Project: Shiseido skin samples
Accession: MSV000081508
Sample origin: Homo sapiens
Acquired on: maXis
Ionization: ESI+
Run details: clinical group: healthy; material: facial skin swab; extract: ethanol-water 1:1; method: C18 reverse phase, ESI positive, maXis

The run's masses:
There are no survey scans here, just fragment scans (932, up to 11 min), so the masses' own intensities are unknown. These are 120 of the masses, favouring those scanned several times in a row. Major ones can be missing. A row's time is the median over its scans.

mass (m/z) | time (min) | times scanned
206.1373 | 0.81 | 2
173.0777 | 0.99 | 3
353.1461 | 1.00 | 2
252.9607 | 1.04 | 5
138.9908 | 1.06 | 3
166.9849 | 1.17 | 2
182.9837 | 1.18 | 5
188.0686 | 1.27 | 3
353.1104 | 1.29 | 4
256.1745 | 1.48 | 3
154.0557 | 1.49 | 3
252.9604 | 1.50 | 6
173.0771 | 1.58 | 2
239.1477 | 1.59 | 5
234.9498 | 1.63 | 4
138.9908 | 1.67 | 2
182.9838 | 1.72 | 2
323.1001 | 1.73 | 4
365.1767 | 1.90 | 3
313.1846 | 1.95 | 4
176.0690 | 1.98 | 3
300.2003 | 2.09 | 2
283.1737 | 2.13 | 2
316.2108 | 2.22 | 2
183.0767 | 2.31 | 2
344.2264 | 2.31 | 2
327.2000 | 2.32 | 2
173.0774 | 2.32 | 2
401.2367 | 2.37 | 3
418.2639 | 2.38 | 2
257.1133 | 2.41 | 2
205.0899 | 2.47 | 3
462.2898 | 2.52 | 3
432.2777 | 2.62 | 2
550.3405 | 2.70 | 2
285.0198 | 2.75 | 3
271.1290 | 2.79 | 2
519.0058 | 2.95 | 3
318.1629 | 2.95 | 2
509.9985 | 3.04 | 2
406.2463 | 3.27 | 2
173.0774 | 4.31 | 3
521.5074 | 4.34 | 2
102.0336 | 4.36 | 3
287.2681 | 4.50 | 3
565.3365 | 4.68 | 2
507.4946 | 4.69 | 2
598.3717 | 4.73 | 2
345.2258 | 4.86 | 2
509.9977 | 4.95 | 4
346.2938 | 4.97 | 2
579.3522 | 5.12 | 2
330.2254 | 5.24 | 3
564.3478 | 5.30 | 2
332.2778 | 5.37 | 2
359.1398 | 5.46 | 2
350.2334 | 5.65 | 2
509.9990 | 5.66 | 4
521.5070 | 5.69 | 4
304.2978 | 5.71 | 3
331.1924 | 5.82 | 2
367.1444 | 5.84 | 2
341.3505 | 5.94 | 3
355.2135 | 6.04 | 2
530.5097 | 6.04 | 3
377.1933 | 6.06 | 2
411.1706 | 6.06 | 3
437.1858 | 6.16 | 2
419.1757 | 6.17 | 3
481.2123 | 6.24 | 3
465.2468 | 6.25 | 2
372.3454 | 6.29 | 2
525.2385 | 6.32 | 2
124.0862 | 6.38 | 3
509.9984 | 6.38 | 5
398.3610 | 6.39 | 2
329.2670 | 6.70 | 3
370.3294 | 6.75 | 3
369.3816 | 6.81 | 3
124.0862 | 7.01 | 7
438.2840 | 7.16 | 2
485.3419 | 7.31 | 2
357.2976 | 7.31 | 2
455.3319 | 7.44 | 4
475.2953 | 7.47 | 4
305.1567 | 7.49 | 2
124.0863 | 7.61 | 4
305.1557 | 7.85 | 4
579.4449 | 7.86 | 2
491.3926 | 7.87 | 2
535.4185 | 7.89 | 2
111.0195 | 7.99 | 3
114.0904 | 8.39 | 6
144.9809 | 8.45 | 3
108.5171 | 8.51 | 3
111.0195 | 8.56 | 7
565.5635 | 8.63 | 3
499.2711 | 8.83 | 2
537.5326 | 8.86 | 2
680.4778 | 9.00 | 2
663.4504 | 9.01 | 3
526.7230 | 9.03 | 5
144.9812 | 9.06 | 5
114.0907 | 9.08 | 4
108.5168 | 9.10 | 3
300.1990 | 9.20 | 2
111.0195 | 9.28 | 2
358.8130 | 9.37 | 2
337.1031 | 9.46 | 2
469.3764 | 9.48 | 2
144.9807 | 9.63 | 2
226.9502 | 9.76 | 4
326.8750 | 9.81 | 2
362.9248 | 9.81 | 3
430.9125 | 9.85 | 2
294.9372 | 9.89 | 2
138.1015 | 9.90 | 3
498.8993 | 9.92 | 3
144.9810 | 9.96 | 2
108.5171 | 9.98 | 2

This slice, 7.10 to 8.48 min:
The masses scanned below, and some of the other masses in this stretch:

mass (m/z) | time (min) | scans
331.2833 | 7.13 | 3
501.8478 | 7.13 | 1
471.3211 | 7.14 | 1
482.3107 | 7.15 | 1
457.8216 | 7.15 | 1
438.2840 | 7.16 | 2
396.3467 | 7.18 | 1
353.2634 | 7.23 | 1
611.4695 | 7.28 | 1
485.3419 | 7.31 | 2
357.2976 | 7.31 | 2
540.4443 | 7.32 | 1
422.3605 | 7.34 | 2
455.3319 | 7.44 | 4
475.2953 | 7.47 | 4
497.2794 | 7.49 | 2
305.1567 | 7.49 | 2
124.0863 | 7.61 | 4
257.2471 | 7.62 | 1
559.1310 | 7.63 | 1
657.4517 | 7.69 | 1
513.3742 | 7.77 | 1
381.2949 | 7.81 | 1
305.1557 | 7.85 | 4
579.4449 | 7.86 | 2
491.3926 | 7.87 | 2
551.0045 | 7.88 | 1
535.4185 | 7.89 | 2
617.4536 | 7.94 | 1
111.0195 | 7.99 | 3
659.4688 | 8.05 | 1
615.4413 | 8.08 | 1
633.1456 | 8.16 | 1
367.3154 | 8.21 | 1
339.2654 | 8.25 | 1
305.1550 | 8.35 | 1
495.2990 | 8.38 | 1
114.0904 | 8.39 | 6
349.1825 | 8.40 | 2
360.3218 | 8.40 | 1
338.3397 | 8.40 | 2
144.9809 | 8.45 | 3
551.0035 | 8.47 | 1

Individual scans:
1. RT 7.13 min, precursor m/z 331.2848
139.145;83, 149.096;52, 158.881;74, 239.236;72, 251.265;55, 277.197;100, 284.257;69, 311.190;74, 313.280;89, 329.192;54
The ion is C19H39O4+. A better scan would help confirm this. Much of the strong signal is not assigned to this ion.

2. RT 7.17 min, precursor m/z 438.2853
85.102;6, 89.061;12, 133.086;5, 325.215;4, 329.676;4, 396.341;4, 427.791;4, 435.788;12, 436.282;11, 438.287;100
Fragments with one fitting formula: 89.061 C4H9O2+, 85.102 C6H13+.

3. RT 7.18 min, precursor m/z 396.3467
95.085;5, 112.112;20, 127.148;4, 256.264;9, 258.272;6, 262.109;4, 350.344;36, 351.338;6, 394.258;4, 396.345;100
Ion formula probably C24H46NO3+. (p = 0.80).
Peaks:
396.345 precursor
350.344 C23H44NO+ (CH2O2 lost)
256.264 C16H34NO+
127.148 C9H19+
112.112 C7H14N+
95.085 C7H11+

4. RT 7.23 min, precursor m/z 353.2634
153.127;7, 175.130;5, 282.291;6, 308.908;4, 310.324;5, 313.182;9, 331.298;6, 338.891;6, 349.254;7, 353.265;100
Ion formula probably C19H38NaO4+. Another ion of the same compound would help confirm this.

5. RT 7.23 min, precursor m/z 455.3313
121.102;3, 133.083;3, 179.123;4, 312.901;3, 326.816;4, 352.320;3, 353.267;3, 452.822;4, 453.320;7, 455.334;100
Ion formula probably C24H48NaO6+. Another ion of the same compound would help confirm this.

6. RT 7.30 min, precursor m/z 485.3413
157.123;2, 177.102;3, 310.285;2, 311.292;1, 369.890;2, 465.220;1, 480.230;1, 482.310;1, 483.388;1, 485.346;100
The ion is C25H50NaO7+. Another ion of the same compound would help confirm this.

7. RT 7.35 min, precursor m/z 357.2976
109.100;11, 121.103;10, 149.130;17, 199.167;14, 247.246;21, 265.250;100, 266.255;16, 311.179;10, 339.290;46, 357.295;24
Ion C21H41O4+, likely [M+H]+ of C21H40O4; structure open. (p = 0.82).
Peaks:
339.290 C21H39O3+ (H2O lost)
265.250 C18H33O+ (C3H8O3 lost)
121.103 C9H13+
109.100 C8H13+

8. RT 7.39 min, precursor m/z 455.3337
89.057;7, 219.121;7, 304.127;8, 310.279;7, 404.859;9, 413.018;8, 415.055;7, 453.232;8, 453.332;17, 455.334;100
Ion formula probably C24H48NaO6+. Another ion of the same compound would help confirm this.

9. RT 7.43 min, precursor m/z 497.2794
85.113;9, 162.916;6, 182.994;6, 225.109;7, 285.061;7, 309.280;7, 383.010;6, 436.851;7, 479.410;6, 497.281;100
The ion is C28H43NaO4P+. Another ion of the same compound would help confirm this.

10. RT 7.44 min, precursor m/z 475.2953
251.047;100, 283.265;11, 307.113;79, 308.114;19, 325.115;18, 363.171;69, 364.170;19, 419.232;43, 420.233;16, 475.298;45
Tentatively bis(2,4-ditert-butylphenyl) hydrogen phosphate, CC(C)(C)c1ccc(OP(=O)(O)Oc2ccc(C(C)(C)C)cc2C(C)(C)C)c(C(C)(C)C)c1 (C28H43O4P, [M+H]+). A better scan would help confirm this. (p = 0.53).
Ranked candidates for C28H43O4P [M+H]+:
bis(2,4-ditert-butylphenyl) hydrogen phosphate, CC(C)(C)c1ccc(OP(=O)(O)Oc2ccc(C(C)(C)C)cc2C(C)(C)C)c(C(C)(C)C)c1, p=53%
bis(3,5-ditert-butylphenyl) hydrogen phosphate, CC(C)(C)c1cc(OP(=O)(O)Oc2cc(C(C)(C)C)cc(C(C)(C)C)c2)cc(C(C)(C)C)c1, p=3%
other, p=44%
Peaks:
475.298 precursor
419.232 C24H36O4P+ (C4H8 lost)
363.171 C20H28O4P+
307.113 C16H20O4P+

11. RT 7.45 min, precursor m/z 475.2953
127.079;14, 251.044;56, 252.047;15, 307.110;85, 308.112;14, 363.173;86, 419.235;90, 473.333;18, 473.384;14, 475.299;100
Tentatively bis(2,4-ditert-butylphenyl) hydrogen phosphate, CC(C)(C)c1ccc(OP(=O)(O)Oc2ccc(C(C)(C)C)cc2C(C)(C)C)c(C(C)(C)C)c1 (C28H43O4P, [M+H]+). (p = 0.56). Class: Organic phosphoric acids and derivatives.
Ranked candidates for C28H43O4P [M+H]+:
bis(2,4-ditert-butylphenyl) hydrogen phosphate, CC(C)(C)c1ccc(OP(=O)(O)Oc2ccc(C(C)(C)C)cc2C(C)(C)C)c(C(C)(C)C)c1, p=56%
other, p=44%
Peaks:
475.299 precursor
419.235 C24H36O4P+ (C4H8 lost)
363.173 C20H28O4P+
307.110 C16H20O4P+

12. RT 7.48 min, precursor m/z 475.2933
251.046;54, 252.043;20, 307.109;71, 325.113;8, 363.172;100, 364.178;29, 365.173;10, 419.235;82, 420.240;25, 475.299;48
Tentatively bis(2,4-ditert-butylphenyl) hydrogen phosphate, CC(C)(C)c1ccc(OP(=O)(O)Oc2ccc(C(C)(C)C)cc2C(C)(C)C)c(C(C)(C)C)c1 (C28H43O4P, [M+H]+). (p = 0.55). Class: Organic phosphoric acids and derivatives.
Ranked candidates for C28H43O4P [M+H]+:
bis(2,4-ditert-butylphenyl) hydrogen phosphate, CC(C)(C)c1ccc(OP(=O)(O)Oc2ccc(C(C)(C)C)cc2C(C)(C)C)c(C(C)(C)C)c1, p=55%
other, p=45%
Peaks:
475.299 precursor
419.235 C24H36O4P+ (C4H8 lost)
363.172 C20H28O4P+
307.109 C16H20O4P+

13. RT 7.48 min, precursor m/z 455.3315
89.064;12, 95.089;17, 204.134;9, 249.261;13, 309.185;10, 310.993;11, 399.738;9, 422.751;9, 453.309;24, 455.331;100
Ion formula probably C24H48NaO6+. Another ion of the same compound would help confirm this.

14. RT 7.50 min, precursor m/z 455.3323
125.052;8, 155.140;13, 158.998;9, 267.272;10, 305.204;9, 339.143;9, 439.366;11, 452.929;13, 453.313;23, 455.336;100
Ion formula probably C24H48NaO6+. Another ion of the same compound would help confirm this.

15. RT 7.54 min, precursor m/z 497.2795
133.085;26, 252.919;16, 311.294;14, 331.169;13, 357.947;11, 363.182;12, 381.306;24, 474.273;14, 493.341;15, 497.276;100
Elutes with scan 10, and together they fit one molecule, C28H43O4P, as [M+H]+ there and [M+Na]+ here. The ion is then C28H43NaO4P+.

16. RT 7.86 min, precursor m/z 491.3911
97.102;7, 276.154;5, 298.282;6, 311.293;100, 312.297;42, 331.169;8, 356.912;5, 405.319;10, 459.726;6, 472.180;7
Ion C27H55O7+, likely [M+H]+ of C27H54O7; structure open. (p = 0.92). Class: Glycerolipids. A better scan would help confirm this.
Peaks:
405.319 C22H45O6+ (C5H10O lost)
311.293 C20H39O2+
97.102 C7H13+

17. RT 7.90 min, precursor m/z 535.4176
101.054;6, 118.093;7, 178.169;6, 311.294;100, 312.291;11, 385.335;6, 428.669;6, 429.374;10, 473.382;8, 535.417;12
Ion C29H59O8+, likely [M+H]+ of C29H58O8; structure open. A better scan would help confirm this. (p = 0.90).
Peaks:
535.417 precursor
473.382 C27H53O6+ (C2H6O2 lost)
385.335 C23H45O4+
311.294 C20H39O2+

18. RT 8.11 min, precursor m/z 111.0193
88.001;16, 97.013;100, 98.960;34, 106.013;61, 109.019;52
Ion formula probably C2H8O3P+. A better scan would help confirm this. Much of the strong signal is not assigned to this ion.

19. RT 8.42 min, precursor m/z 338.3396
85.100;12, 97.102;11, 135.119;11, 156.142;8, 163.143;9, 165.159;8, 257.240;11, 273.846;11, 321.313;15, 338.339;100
The ion is C22H44NO+. A better scan would help confirm this.

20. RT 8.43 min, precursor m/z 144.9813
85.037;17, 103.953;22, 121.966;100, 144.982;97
The ion is C5H2N2NaS+. A better scan would help confirm this. Much of the strong signal is not assigned to this ion.

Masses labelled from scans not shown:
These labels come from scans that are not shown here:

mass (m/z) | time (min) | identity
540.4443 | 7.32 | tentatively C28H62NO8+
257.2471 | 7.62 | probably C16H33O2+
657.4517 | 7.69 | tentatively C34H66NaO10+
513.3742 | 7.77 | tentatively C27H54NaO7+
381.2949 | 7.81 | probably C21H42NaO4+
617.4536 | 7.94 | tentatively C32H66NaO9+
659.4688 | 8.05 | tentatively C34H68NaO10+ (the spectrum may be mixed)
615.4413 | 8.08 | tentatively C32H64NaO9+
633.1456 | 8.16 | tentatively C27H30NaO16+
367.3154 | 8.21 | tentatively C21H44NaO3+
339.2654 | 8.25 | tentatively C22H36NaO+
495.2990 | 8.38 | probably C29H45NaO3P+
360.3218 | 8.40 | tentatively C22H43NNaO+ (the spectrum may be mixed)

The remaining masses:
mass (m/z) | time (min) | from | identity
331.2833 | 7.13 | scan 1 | probably C19H39O4+ (the spectrum may be mixed)
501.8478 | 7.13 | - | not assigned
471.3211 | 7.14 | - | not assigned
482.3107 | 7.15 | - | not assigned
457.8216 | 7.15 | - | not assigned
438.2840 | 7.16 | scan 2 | not assigned
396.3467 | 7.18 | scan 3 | tentatively C24H46NO3+
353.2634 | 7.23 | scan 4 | tentatively C19H38NaO4+
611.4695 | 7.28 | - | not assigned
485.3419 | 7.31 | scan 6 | probably C25H50NaO7+
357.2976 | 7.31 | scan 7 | probably C21H40O4 [M+H]+
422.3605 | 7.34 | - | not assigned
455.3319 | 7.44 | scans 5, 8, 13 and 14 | tentatively C24H48NaO6+
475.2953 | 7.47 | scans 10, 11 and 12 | tentatively bis(2,4-ditert-butylphenyl) hydrogen phosphate, C28H43O4P [M+H]+, usually a lab contaminant
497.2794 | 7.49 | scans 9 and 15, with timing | probably [M+Na]+ of the molecule that gives 475.2953 (C28H43O4P), usually a lab contaminant
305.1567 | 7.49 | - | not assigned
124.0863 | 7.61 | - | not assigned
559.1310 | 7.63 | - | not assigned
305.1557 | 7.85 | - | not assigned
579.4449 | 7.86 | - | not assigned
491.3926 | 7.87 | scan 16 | probably C27H54O7 [M+H]+
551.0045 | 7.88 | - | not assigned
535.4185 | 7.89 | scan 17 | probably C29H58O8 [M+H]+
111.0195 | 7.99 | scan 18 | tentatively C2H8O3P+ (the spectrum may be mixed)
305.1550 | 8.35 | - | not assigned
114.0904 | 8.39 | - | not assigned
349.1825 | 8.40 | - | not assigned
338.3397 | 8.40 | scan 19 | probably C22H44NO+
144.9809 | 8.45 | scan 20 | probably C5H2N2NaS+ (the spectrum may be mixed)
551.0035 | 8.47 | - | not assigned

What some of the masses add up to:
- At 7.47 min, 2 masses probably come from one molecule, tentatively bis(2,4-ditert-butylphenyl) hydrogen phosphate (C28H43O4P), usually a lab contaminant: 475.2953 [M+H]+ and 497.2794 [M+Na]+.